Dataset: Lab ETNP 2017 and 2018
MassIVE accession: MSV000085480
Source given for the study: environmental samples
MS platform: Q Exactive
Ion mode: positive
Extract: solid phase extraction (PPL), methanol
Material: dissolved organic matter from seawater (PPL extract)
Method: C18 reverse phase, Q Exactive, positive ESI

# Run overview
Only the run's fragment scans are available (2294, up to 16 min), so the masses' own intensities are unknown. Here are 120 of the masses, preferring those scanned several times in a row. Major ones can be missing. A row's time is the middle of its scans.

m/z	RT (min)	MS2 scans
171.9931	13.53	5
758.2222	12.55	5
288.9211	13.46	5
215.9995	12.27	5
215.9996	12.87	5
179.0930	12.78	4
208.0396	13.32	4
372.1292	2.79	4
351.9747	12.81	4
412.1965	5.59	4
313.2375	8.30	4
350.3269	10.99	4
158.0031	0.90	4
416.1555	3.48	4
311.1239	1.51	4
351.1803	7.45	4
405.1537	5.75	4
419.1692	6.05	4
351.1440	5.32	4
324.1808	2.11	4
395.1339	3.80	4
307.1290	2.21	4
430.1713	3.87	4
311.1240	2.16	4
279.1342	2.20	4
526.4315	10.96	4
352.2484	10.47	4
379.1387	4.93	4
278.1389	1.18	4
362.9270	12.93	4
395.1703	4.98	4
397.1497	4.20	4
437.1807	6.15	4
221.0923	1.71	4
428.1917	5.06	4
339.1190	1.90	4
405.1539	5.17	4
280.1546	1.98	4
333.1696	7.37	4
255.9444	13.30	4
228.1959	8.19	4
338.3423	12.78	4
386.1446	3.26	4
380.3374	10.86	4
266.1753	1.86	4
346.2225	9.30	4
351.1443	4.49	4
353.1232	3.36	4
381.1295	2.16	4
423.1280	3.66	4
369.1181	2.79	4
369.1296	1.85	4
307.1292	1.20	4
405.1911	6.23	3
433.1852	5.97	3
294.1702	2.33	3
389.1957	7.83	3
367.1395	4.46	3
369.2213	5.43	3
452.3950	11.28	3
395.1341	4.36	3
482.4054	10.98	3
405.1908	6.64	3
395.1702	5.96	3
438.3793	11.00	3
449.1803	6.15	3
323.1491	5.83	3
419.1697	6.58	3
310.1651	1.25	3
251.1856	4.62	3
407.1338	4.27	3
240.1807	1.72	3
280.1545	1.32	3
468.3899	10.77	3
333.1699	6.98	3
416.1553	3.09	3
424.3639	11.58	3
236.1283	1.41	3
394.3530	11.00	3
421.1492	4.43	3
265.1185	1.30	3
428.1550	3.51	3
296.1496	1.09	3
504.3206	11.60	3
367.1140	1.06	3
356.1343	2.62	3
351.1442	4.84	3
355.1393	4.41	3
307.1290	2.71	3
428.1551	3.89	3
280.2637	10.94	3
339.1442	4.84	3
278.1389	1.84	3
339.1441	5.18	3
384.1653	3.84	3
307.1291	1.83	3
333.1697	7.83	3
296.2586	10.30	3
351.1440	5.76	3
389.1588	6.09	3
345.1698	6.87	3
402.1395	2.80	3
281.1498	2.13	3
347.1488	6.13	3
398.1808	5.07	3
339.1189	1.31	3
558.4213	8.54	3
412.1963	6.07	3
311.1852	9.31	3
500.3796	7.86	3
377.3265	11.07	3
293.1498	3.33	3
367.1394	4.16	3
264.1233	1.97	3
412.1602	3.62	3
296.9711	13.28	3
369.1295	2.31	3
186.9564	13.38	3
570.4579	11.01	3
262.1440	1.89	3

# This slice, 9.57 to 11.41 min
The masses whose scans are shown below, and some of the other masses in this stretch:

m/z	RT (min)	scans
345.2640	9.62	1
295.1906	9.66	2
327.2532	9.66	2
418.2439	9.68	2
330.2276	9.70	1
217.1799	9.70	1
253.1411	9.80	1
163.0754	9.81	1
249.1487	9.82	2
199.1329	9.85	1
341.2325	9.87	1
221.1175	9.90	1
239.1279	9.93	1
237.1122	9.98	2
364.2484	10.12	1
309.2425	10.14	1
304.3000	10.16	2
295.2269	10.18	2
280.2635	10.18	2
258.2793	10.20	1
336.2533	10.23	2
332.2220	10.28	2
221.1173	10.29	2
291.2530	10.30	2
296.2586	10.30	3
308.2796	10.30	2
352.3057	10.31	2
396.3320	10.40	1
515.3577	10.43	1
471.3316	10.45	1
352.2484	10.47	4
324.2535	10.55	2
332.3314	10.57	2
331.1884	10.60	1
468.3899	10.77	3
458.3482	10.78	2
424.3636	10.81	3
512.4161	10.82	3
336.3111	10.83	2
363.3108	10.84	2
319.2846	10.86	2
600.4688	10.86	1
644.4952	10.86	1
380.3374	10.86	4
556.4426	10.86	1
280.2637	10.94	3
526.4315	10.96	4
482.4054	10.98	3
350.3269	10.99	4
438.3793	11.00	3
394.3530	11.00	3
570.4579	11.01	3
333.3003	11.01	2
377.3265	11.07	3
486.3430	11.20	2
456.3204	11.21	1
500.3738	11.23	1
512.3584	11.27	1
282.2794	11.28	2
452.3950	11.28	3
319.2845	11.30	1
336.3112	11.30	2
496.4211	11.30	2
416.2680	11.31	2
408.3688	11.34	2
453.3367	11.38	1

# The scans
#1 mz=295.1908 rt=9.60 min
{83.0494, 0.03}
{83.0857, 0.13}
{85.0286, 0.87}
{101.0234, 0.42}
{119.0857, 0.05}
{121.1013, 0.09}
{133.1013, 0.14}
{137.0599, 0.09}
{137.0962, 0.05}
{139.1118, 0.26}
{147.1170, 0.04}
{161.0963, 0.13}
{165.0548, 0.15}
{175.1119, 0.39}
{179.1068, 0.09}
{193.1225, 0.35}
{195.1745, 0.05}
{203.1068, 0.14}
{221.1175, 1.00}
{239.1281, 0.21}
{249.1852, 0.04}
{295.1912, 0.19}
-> Likely formula C17H26O4 ([M+H]+, ion C17H27O4+). Confidence 0.87.
Annotated peaks: 83.0857 = C6H11+ | 85.0286 = C4H5O2+ | 101.0234 = C4H5O3+ | 119.0857 = C9H11+ | 121.1013 = C9H13+ | 133.1013 = C10H13+ | 137.0599 = C8H9O2+ | 137.0962 = C9H13O+ | 139.1118 = C9H15O+ | 147.1170 = C11H15+ | 161.0963 = C11H13O+ | 165.0548 = C9H9O3+ | 175.1119 = C12H15O+ | 179.1068 = C11H15O2+ | 193.1225 = C12H17O2+ | 195.1745 = C13H23O+ | 221.1175 = C13H17O3+ (loss of C4H10O) | 239.1281 = C13H19O4+ (loss of C4H8) | 295.1912 = C17H27O4+ (precursor)

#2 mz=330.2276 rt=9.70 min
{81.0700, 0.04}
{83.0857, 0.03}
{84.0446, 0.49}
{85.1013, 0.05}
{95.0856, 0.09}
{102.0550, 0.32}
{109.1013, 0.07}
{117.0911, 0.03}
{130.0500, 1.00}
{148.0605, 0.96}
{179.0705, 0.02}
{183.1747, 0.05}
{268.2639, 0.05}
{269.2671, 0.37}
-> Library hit: glutamate dodecanoic acid; C17H31NO5; [M+H]+; C(CCCC)CCCCCCC(=O)NC(CCC(=O)O)C(=O)O. Branching and double-bond position are not determined by this spectrum.
Annotated peaks: 81.0700 = C6H9+ | 83.0857 = C6H11+ | 84.0446 = C4H6NO+ | 85.1013 = C6H13+ | 95.0856 = C7H11+ | 102.0550 = C4H8NO2+ | 109.1013 = C8H13+ | 130.0500 = C5H8NO3+ | 148.0605 = C5H10NO4+ | 183.1747 = C12H23O+

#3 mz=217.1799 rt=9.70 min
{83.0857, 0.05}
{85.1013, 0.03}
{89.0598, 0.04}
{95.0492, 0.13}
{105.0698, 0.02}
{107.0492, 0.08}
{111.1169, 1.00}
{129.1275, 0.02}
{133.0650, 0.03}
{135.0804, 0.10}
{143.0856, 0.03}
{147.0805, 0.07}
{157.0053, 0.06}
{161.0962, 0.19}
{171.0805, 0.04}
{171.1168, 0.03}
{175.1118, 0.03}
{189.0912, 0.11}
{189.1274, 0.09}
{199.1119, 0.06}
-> Likely formula C12H24O3 ([M+H]+, ion C12H25O3+). Confidence 0.96.
Annotated peaks: 83.0857 = C6H11+ | 95.0492 = C6H7O+ | 111.1169 = C8H15+

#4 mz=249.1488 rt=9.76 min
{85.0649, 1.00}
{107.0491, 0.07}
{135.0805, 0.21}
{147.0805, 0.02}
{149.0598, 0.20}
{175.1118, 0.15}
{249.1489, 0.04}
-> Composition C15H21O3+; not identified further. Confidence 1.00.
Annotated peaks: 85.0649 = C5H9O+ | 107.0491 = C7H7O+ | 135.0805 = C9H11O+ | 149.0598 = C9H9O2+ | 175.1118 = C12H15O+ (loss of C3H6O2) | 249.1489 = C15H21O3+ (precursor)

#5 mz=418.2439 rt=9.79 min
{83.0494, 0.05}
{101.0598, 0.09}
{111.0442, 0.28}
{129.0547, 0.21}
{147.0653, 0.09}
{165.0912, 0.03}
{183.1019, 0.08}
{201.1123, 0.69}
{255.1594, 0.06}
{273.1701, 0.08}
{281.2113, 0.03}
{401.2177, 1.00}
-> Composition C20H36NO8+; not identified further. Confidence 1.00.
Annotated peaks: 83.0494 = C5H7O+ | 101.0598 = C5H9O2+ | 111.0442 = C6H7O2+ | 129.0547 = C6H9O3+ | 147.0653 = C6H11O4+ | 183.1019 = C10H15O3+ | 201.1123 = C10H17O4+ | 255.1594 = C14H23O4+ | 273.1701 = C14H25O5+ | 401.2177 = C20H33O8+ (loss of NH3)

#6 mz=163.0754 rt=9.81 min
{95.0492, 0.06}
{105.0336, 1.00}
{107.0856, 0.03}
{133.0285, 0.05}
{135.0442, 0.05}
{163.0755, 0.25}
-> Composition C10H11O2+; not identified further. Confidence 1.00.
Annotated peaks: 95.0492 = C6H7O+ (loss of C4H4O) | 105.0336 = C7H5O+ (loss of C3H6O) | 133.0285 = C8H5O2+ (loss of C2H6) | 135.0442 = C8H7O2+ (loss of C2H4) | 163.0755 = C10H11O2+ (precursor)

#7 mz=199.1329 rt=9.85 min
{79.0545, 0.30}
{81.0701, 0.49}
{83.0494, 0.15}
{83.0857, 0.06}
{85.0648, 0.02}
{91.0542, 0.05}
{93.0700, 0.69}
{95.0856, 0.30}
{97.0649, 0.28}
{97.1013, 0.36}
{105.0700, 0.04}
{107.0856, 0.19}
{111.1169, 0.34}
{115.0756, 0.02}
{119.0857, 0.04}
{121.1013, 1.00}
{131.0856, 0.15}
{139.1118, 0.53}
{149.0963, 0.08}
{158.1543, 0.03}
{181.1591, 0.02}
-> Composition C11H19O3+; not identified further. Confidence 1.00.
Annotated peaks: 79.0545 = C6H7+ | 81.0701 = C6H9+ | 83.0494 = C5H7O+ | 83.0857 = C6H11+ | 91.0542 = C7H7+ | 93.0700 = C7H9+ | 95.0856 = C7H11+ | 97.0649 = C6H9O+ | 97.1013 = C7H13+ | 107.0856 = C8H11+ (loss of C3H8O3) | 111.1169 = C8H15+ (loss of C3H4O3) | 121.1013 = C9H13+ (loss of C2H6O3) | 131.0856 = C10H11+ | 139.1118 = C9H15O+ (loss of C2H4O2) | 149.0963 = C10H13O+

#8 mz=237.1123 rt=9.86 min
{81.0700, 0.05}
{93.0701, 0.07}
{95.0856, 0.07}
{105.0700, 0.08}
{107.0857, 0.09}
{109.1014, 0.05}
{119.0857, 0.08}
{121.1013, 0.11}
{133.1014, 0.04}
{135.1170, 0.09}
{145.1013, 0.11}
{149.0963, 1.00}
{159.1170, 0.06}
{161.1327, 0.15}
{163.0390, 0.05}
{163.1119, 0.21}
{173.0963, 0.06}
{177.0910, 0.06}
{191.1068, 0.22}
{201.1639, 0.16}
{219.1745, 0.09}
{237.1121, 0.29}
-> Likely formula C13H16O4 ([M+H]+, ion C13H17O4+). Confidence 0.85.
Annotated peaks: 81.0700 = C6H9+ | 93.0701 = C7H9+ | 95.0856 = C7H11+ | 105.0700 = C8H9+ | 107.0857 = C8H11+ | 109.1014 = C8H13+ | 119.0857 = C9H11+ | 121.1013 = C9H13+ | 133.1014 = C10H13+ | 135.1170 = C10H15+ | 145.1013 = C11H13+ (loss of C2H4O4) | 149.0963 = C10H13O+ (loss of C3H4O3) | 159.1170 = C12H15+ (loss of CH2O4) | 163.0390 = C9H7O3+ (loss of C4H10O) | 163.1119 = C11H15O+ (loss of C2H2O3) | 173.0963 = C12H13O+ (loss of CH2O2 + H2O) | 177.0910 = C11H13O2+ (loss of C2H4O2) | 191.1068 = C12H15O2+ (loss of CH2O2) | 237.1121 = C13H17O4+ (precursor)

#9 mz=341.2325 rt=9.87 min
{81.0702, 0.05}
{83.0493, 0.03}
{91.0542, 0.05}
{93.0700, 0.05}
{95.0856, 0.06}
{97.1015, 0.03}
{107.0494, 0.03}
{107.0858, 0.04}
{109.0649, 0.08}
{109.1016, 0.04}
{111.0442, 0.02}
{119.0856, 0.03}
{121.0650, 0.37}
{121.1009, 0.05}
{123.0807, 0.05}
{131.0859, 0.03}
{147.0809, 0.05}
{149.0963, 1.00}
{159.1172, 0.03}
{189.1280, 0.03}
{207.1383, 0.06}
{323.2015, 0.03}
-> Ion formula probably C19H33O5+. Confidence 0.69.
Annotated peaks: 81.0702 = C6H9+ | 91.0542 = C7H7+ | 93.0700 = C7H9+ | 95.0856 = C7H11+ | 109.0649 = C7H9O+ | 109.1016 = C8H13+ | 121.0650 = C8H9O+ | 121.1009 = C9H13+ | 123.0807 = C8H11O+ | 147.0809 = C10H11O+ | 149.0963 = C10H13O+ | 207.1383 = C13H19O2+

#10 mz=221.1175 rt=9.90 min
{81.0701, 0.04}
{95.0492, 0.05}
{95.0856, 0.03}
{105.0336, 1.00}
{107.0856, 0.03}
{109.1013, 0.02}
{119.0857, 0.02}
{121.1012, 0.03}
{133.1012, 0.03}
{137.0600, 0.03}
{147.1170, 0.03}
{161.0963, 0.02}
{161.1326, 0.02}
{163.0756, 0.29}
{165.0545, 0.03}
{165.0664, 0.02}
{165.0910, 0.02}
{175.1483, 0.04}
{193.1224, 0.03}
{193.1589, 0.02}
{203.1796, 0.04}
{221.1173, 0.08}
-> Composition C13H17O3+; not identified further. May be an in-source fragment. Confidence 1.00.
Annotated peaks: 95.0492 = C6H7O+ | 105.0336 = C7H5O+ | 163.0756 = C10H11O2+ (loss of C3H6O) | 221.1173 = C13H17O3+ (precursor)

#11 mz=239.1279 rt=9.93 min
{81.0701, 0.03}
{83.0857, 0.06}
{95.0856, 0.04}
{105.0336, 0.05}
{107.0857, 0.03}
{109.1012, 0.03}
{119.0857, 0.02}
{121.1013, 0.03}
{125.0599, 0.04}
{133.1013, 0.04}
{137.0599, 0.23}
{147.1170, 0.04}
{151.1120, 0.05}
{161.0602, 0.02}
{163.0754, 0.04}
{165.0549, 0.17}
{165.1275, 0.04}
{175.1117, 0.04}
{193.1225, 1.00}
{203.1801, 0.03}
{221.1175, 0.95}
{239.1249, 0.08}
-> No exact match. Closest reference: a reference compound, CC(C(=O)O)=C1CCC2(C)CCC(O)C(C)C2C1=O ([M+H]+ 267.1591), shifted by -28.0313 (-C2H4). Formula C13H18O4, [M+H]+. The scaffold is a hypothesis.
Annotated peaks: 81.0701 = C6H9+ | 83.0857 = C6H11+ | 95.0856 = C7H11+ | 107.0857 = C8H11+ | 109.1012 = C8H13+ | 119.0857 = C9H11+ | 121.1013 = C9H13+ | 133.1013 = C10H13+ | 147.1170 = C11H15+ (loss of C2H4O4) | 165.1275 = C11H17O+ (loss of C2H2O3) | 175.1117 = C12H15O+ (loss of CH2O2 + H2O) | 193.1225 = C12H17O2+ (loss of CH2O2) | 221.1175 = C13H17O3+ (loss of H2O)

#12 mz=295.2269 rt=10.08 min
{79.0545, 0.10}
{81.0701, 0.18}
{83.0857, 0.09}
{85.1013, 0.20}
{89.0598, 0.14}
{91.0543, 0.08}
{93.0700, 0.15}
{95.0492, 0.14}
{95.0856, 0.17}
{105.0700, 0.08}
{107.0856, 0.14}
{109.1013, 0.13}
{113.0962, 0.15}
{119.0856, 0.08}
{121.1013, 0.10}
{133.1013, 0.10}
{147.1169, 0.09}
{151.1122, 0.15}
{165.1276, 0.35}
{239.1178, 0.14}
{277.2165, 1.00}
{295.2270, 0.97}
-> Composition C18H31O3+; not identified further. Confidence 1.00.
Annotated peaks: 79.0545 = C6H7+ | 81.0701 = C6H9+ | 83.0857 = C6H11+ | 85.1013 = C6H13+ | 91.0543 = C7H7+ | 93.0700 = C7H9+ | 95.0492 = C6H7O+ | 95.0856 = C7H11+ | 105.0700 = C8H9+ | 107.0856 = C8H11+ | 109.1013 = C8H13+ | 113.0962 = C7H13O+ | 119.0856 = C9H11+ | 121.1013 = C9H13+ | 133.1013 = C10H13+ | 147.1169 = C11H15+ | 151.1122 = C10H15O+ | 165.1276 = C11H17O+ | 277.2165 = C18H29O2+ (loss of H2O) | 295.2270 = C18H31O3+ (precursor)

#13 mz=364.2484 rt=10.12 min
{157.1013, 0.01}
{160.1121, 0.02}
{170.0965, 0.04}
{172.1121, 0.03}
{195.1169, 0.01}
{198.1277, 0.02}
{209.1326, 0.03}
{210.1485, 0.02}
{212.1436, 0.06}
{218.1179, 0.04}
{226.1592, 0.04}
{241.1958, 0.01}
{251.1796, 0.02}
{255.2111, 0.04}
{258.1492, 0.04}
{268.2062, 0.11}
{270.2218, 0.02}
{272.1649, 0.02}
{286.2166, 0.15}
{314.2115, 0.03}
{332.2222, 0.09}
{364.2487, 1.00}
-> Likely formula C21H33NO4 ([M+H]+, ion C21H34NO4+). Confidence 0.78.
Annotated peaks: 157.1013 = C12H13+ | 160.1121 = C11H14N+ | 170.0965 = C12H12N+ | 172.1121 = C12H14N+ | 195.1169 = C15H15+ | 198.1277 = C14H16N+ | 210.1485 = C12H20NO2+ | 218.1179 = C13H16NO2+ | 241.1958 = C18H25+ | 251.1796 = C19H23+ | 255.2111 = C19H27+ | 268.2062 = C19H26N+ | 270.2218 = C19H28N+ (loss of C2H6O4) | 286.2166 = C19H28NO+ (loss of C2H6O3) | 314.2115 = C20H28NO2+ | 332.2222 = C20H30NO3+ (loss of CH4O) | 364.2487 = C21H34NO4+ (precursor)

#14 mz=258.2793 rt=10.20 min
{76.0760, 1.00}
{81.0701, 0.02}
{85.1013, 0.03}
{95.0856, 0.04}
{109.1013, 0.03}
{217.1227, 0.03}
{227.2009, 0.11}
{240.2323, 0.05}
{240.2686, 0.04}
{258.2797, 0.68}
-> Likely formula C16H35NO ([M+H]+, ion C16H36NO+). Confidence 0.76.
Annotated peaks: 76.0760 = C3H10NO+ | 258.2797 = C16H36NO+ (precursor)
Candidates for C16H35NO [M+H]+, with the chance of each: CCCCCCCCCCCC(C)NCCCO (in silico) (12%) | CCCCCCCCCCCC(C)NCC(C)O (in silico) (6%) | other (82%)

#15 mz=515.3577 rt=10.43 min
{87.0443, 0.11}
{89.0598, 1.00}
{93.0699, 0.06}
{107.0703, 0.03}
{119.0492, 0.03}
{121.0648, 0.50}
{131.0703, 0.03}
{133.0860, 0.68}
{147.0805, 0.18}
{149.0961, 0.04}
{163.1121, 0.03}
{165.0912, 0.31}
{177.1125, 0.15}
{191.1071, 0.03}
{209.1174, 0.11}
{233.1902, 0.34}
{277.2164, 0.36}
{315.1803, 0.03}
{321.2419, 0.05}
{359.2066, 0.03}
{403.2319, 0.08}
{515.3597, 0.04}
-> [M+H]+ of C28H50O8, probably CC(C)(C)CC(C)(C)c1ccc(OCCOCCOCCOCCOCCOCCOCCO)cc1. Confidence 0.70.
Annotated peaks: 87.0443 = C4H7O2+ | 93.0699 = C7H9+ | 121.0648 = C8H9O+ | 147.0805 = C10H11O+ | 165.0912 = C10H13O2+ | 209.1174 = C12H17O3+ | 233.1902 = C16H25O+ (piece *CCOc1ccc(C(C)(C)CC(C)(C)C)cc1) | 277.2164 = C18H29O2+ (piece *CCOCCOc1ccc(C(C)(C)CC(C)(C)C)cc1) | 321.2419 = C20H33O3+ (piece *CCOCCOCCOc1ccc(C(C)(C)CC(C)(C)C)cc1) | 403.2319 = C20H35O8+ (piece *c1ccc(OCCOCCOCCOCCOCCOCCOCCO)cc1) | 515.3597 = C28H51O8+ (precursor)
Candidates for C28H50O8 [M+H]+, with the chance of each: CC(C)(C)CC(C)(C)c1ccc(OCCOCCOCCOCCOCCOCCOCCO)cc1 (70%) | other (30%)

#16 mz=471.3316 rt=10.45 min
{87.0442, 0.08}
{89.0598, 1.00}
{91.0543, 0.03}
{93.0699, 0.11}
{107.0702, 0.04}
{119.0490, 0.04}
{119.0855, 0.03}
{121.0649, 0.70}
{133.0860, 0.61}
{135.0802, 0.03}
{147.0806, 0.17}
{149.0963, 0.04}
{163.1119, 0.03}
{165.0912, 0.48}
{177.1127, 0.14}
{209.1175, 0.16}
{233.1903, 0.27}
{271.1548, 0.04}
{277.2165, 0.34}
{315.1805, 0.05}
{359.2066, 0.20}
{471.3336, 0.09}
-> [M+H]+ of C26H46O7, probably CC(C)(C)CC(C)(C)c1ccc(OCCOCCOCCOCCOCCOCCO)cc1. Confidence 0.71. Likely class: Benzene and substituted derivatives.
Annotated peaks: 87.0442 = C4H7O2+ | 93.0699 = C7H9+ | 121.0649 = C8H9O+ | 147.0806 = C10H11O+ | 165.0912 = C10H13O2+ | 209.1175 = C12H17O3+ | 233.1903 = C16H25O+ (piece *CCOc1ccc(C(C)(C)CC(C)(C)C)cc1) | 277.2165 = C18H29O2+ (piece *CCOCCOc1ccc(C(C)(C)CC(C)(C)C)cc1) | 315.1805 = C16H27O6+ | 359.2066 = C18H31O7+ (piece *c1ccc(OCCOCCOCCOCCOCCOCCO)cc1) | 471.3336 = C26H47O7+ (precursor)
Candidates for C26H46O7 [M+H]+, with the chance of each: CC(C)(C)CC(C)(C)c1ccc(OCCOCCOCCOCCOCCOCCO)cc1 (71%) | other (29%)

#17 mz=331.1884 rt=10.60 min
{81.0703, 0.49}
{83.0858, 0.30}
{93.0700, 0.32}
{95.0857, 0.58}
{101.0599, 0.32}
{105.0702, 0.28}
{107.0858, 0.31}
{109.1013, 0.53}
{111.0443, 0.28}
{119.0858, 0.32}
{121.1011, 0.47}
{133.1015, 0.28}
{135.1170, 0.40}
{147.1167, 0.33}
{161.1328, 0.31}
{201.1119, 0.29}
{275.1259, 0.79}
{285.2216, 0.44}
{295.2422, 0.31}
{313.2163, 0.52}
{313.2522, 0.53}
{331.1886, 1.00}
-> Ion formula probably C18H28NaO4+. Confidence 0.82.
Annotated peaks: 81.0703 = C6H9+ | 83.0858 = C6H11+ | 93.0700 = C7H9+ | 95.0857 = C7H11+ | 101.0599 = C5H9O2+ | 105.0702 = C8H9+ | 107.0858 = C8H11+ | 109.1013 = C8H13+ | 111.0443 = C6H7O2+ | 119.0858 = C9H11+ | 121.1011 = C9H13+ | 133.1015 = C10H13+ | 135.1170 = C10H15+ | 147.1167 = C11H15+ | 161.1328 = C12H17+ | 201.1119 = C10H17O4+ | 275.1259 = C14H20NaO4+ (loss of C4H8) | 331.1886 = C18H28NaO4+ (precursor)

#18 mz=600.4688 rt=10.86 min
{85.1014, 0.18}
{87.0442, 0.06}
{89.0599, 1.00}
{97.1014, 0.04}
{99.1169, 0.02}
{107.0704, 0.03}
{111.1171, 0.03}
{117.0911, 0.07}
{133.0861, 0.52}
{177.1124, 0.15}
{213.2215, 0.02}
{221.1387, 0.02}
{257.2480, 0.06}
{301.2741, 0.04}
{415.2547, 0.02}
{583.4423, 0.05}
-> [M+NH4]+ of C30H62O10; a weak lead is CCCCCCCCCCOCC(C)OCC(C)OCCOCCOCCOCCOCCOCCOCCO or something close to it. Confidence 0.50. Likely class: Organooxygen compounds.
Annotated peaks: 85.1014 = C6H13+ | 87.0442 = C4H7O2+ | 89.0599 = C4H9O2+ | 97.1014 = C7H13+ | 117.0911 = C6H13O2+ | 133.0861 = C6H13O3+ | 177.1124 = C8H17O4+ | 257.2480 = C16H33O2+ | 583.4423 = C30H63O10+ (loss of NH3)

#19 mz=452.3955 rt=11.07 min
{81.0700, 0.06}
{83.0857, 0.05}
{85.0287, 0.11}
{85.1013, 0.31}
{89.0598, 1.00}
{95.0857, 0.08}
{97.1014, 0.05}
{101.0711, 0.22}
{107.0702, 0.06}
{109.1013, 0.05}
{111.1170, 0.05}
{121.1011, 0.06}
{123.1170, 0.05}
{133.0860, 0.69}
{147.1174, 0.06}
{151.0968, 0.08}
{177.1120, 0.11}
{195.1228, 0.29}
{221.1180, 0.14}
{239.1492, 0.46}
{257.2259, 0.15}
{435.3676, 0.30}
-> [M+NH4]+ of C24H50O6; a weak lead is CCCCCCCCCCCCCCOCCOCCOCCOCCOCCO or something close to it. Confidence 0.62.
Annotated peaks: 81.0700 = C6H9+ | 83.0857 = C6H11+ | 85.0287 = C4H5O2+ | 85.1013 = C6H13+ | 95.0857 = C7H11+ | 97.1014 = C7H13+ | 107.0702 = C4H11O3+ | 109.1013 = C8H13+ | 111.1170 = C8H15+ | 121.1011 = C9H13+ | 123.1170 = C9H15+ | 147.1174 = C11H15+ | 151.0968 = C6H15O4+ | 195.1228 = C8H19O5+ | 239.1492 = C10H23O6+ | 435.3676 = C24H51O6+ (loss of NH3)

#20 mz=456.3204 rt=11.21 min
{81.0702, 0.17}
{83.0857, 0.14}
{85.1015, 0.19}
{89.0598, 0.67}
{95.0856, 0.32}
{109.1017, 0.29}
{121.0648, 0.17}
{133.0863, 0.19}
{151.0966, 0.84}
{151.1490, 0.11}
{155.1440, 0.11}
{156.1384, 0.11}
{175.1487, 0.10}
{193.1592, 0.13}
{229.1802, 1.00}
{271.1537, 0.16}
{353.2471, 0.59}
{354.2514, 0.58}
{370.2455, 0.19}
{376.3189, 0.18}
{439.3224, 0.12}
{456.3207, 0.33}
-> Fragments with one fitting formula: 156.1384 C9H18NO+, 151.0966 C6H15O4+, 133.0863 C6H13O3+, 121.0648 C8H9O+, 109.1017 C8H13+, 95.0856 C7H11+, 89.0598 C4H9O2+, 85.1015 C6H13+, 83.0857 C6H11+, 81.0702 C6H9+. No formula scored well. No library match.

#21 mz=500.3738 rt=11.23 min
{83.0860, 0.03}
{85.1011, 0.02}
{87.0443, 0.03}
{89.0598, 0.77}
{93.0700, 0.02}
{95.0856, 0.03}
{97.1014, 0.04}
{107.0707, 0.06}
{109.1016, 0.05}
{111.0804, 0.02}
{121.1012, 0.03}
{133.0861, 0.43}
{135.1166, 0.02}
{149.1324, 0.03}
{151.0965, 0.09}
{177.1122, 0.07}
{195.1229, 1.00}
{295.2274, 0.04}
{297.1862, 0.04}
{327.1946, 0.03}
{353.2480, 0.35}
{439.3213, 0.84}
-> Composition C31H50NO4+; not identified further. This scan alone may not settle the call. Confidence 0.93.
Annotated peaks: 107.0707 = C4H11O3+ | 109.1016 = C8H13+ | 151.0965 = C6H15O4+ | 353.2480 = C24H33O2+ | 439.3213 = C29H43O3+ (loss of C2H7NO)

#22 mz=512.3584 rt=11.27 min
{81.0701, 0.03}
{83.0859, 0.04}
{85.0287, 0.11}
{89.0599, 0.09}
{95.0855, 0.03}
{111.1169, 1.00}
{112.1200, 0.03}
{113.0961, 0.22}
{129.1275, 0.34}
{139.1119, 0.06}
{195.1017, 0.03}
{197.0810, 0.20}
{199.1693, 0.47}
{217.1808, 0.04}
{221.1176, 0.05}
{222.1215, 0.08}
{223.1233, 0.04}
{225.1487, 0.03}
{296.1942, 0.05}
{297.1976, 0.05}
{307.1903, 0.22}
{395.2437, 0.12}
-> Likely formula C28H46O7 ([M+NH4]+, ion C28H50NO7+). Confidence 0.85.
Annotated peaks: 85.0287 = C4H5O2+ | 111.1169 = C8H15+ | 113.0961 = C7H13O+ | 129.1275 = C8H17O+ | 139.1119 = C9H15O+ | 197.0810 = C10H13O4+ | 199.1693 = C12H23O2+ | 217.1808 = C12H25O3+ | 221.1176 = C13H17O3+ | 307.1903 = C18H27O4+ | 395.2437 = C22H35O6+

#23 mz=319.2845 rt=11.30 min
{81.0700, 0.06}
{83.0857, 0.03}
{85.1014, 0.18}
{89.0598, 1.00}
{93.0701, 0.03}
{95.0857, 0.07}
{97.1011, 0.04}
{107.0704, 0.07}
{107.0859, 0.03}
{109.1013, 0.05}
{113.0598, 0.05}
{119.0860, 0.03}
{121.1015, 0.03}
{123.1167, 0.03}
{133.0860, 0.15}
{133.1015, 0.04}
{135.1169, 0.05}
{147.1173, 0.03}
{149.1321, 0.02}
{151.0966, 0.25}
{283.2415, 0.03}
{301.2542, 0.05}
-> [M+H]+ of C18H38O4; probably Triethylene Glycol Monododecyl Ether, CCCCCCCCCCCCOCCOCCOCCO or a near isomer. Confidence 0.77. Likely class: Organooxygen compounds.
Annotated peaks: 81.0700 = C6H9+ | 85.1014 = C6H13+ | 95.0857 = C7H11+ | 107.0704 = C4H11O3+ | 109.1013 = C8H13+ | 113.0598 = C6H9O2+ | 135.1169 = C10H15+ | 151.0966 = C6H15O4+

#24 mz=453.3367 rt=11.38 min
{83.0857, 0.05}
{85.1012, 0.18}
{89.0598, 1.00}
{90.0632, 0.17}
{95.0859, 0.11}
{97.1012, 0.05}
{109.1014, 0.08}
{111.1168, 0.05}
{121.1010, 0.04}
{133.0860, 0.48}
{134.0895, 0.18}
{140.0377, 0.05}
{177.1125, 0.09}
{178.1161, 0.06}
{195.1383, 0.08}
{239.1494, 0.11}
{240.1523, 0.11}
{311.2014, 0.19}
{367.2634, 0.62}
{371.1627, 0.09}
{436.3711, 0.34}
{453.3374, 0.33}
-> Ion formula probably C30H45O3+. This scan alone may not settle the call. Confidence 0.77.
Annotated peaks: 83.0857 = C6H11+ | 85.1012 = C6H13+ | 95.0859 = C7H11+ | 97.1012 = C7H13+ | 109.1014 = C8H13+ | 111.1168 = C8H15+ | 121.1010 = C9H13+ | 195.1383 = C12H19O2+ | 311.2014 = C21H27O2+ | 367.2634 = C25H35O2+ (loss of C5H10O) | 453.3374 = C30H45O3+ (precursor)

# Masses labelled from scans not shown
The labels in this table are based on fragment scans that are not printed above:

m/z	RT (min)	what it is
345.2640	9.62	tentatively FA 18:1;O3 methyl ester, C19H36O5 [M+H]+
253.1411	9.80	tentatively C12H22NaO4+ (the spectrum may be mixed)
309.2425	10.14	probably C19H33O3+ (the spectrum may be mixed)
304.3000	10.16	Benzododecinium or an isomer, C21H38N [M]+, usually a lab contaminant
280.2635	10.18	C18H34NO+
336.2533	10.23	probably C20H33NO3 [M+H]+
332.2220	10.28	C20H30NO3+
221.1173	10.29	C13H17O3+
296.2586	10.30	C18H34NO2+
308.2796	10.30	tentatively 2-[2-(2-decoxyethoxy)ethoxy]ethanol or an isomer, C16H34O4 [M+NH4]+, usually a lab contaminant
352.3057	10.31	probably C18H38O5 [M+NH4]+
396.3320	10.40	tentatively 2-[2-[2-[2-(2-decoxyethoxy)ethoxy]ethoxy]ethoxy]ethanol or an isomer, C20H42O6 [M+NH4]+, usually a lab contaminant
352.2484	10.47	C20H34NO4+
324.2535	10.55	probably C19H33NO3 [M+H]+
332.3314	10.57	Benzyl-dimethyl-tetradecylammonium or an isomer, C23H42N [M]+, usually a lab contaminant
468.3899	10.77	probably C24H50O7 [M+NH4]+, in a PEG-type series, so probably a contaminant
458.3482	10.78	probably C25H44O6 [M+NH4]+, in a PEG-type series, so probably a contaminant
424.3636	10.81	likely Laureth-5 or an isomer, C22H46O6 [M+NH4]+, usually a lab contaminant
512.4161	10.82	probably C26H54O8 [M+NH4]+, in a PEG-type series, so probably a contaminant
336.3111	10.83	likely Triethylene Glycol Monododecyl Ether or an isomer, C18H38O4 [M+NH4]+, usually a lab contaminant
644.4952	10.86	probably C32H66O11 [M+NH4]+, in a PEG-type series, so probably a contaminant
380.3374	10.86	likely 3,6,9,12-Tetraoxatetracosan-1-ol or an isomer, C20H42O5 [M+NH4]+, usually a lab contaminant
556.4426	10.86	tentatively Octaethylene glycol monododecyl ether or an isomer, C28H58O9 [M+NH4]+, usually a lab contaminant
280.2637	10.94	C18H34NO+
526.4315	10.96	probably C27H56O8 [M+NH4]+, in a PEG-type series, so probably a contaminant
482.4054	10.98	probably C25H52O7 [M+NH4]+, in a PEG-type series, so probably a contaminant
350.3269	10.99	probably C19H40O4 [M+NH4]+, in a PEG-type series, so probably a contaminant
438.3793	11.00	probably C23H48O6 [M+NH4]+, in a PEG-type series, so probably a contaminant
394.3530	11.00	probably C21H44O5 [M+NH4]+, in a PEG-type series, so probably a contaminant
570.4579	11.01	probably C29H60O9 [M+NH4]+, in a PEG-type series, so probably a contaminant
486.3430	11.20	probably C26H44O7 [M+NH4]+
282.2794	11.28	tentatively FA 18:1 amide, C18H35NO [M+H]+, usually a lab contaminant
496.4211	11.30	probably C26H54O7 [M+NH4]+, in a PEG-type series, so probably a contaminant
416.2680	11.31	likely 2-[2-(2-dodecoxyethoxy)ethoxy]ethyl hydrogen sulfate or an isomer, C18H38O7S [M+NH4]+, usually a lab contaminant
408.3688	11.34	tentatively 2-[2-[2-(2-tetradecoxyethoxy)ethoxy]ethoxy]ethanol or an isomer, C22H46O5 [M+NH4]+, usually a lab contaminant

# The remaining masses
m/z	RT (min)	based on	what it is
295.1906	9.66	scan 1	probably C17H26O4 [M+H]+
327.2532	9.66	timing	probably [M+H-H2O]+ of the molecule that gives 345.2640 (tentatively FA 18:1;O3 methyl ester)
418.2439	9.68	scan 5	C20H36NO8+
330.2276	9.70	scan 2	putatively glutamate dodecanoic acid or an isomer, C17H31NO5 [M+H]+
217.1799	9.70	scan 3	probably C12H24O3 [M+H]+
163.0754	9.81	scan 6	C10H11O2+
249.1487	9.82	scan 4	C15H21O3+
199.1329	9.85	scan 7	C11H19O3+
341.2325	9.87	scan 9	tentatively C19H33O5+
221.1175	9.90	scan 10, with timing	probably [M+H-H2O]+ of the molecule that gives 239.1279 (C13H18O4)
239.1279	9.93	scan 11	probably C13H18O4 [M+H]+
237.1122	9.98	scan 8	probably C13H16O4 [M+H]+
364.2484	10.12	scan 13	probably C21H33NO4 [M+H]+
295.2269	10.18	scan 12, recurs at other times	C18H31O3+ (perhaps background, or a peak's tail)
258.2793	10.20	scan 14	probably C16H35NO [M+H]+
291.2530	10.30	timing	probably [M+H]+ of the molecule that gives 308.2796 (tentatively 2-[2-(2-decoxyethoxy)ethoxy]ethanol or an isomer), usually a lab contaminant
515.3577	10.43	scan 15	likely CC(C)(C)CC(C)(C)c1ccc(OCCOCCOCCOCCOCCOCCOCCO)cc1, C28H50O8 [M+H]+, usually a lab contaminant
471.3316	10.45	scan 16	likely CC(C)(C)CC(C)(C)c1ccc(OCCOCCOCCOCCOCCOCCO)cc1, C26H46O7 [M+H]+, usually a lab contaminant
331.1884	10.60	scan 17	tentatively C18H28NaO4+
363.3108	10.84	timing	probably [M+H]+ of the molecule that gives 380.3374 (likely 3,6,9,12-Tetraoxatetracosan-1-ol or an isomer), usually a lab contaminant
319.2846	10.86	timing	probably [M+H]+ of the molecule that gives 336.3111 (likely Triethylene Glycol Monododecyl Ether or an isomer), usually a lab contaminant
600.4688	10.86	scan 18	tentatively CCCCCCCCCCOCC(C)OCC(C)OCCOCCOCCOCCOCCOCCOCCO or an isomer, C30H62O10 [M+NH4]+, usually a lab contaminant
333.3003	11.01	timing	probably [M+H]+ of the molecule that gives 350.3269 (C19H40O4), in a PEG-type series, so probably a contaminant
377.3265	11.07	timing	probably [M+H]+ of the molecule that gives 394.3530 (C21H44O5), in a PEG-type series, so probably a contaminant
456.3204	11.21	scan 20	unassigned
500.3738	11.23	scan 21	probably C31H50NO4+
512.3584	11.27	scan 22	probably C28H46O7 [M+NH4]+
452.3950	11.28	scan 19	tentatively CCCCCCCCCCCCCCOCCOCCOCCOCCOCCO or an isomer, C24H50O6 [M+NH4]+, usually a lab contaminant
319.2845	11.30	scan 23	likely Triethylene Glycol Monododecyl Ether or an isomer, C18H38O4 [M+H]+, usually a lab contaminant
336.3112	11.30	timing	probably [M+NH4]+ of the molecule that gives 319.2845 (likely Triethylene Glycol Monododecyl Ether or an isomer), usually a lab contaminant
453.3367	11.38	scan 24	tentatively C30H45O3+

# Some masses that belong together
- At 9.62 min, 2 masses probably come from one molecule, tentatively FA 18:1;O3 methyl ester (C19H36O5): 345.2640 [M+H]+ and 327.2532 [M+H-H2O]+.
- At 9.93 min, 2 masses probably come from one molecule, C13H18O4: 239.1279 [M+H]+ and 221.1175 [M+H-H2O]+.
- At 10.30 min, 2 masses probably come from one molecule, tentatively 2-[2-(2-decoxyethoxy)ethoxy]ethanol or an isomer (C16H34O4), usually a lab contaminant: 308.2796 [M+NH4]+ and 291.2530 [M+H]+.
- At 10.83 min, 2 masses probably come from one molecule, likely Triethylene Glycol Monododecyl Ether or an isomer (C18H38O4), usually a lab contaminant: 336.3111 [M+NH4]+ and 319.2846 [M+H]+.
- At 10.86 min, 2 masses probably come from one molecule, likely 3,6,9,12-Tetraoxatetracosan-1-ol or an isomer (C20H42O5), usually a lab contaminant: 380.3374 [M+NH4]+ and 363.3108 [M+H]+.
- At 10.99 min, 2 masses probably come from one molecule, C19H40O4, in a PEG-type series, so probably a contaminant: 350.3269 [M+NH4]+ and 333.3003 [M+H]+.
- At 11.00 min, 2 masses probably come from one molecule, C21H44O5, in a PEG-type series, so probably a contaminant: 394.3530 [M+NH4]+ and 377.3265 [M+H]+.
- At 11.30 min, 2 masses probably come from one molecule, likely Triethylene Glycol Monododecyl Ether or an isomer (C18H38O4), usually a lab contaminant: 319.2845 [M+H]+ and 336.3112 [M+NH4]+.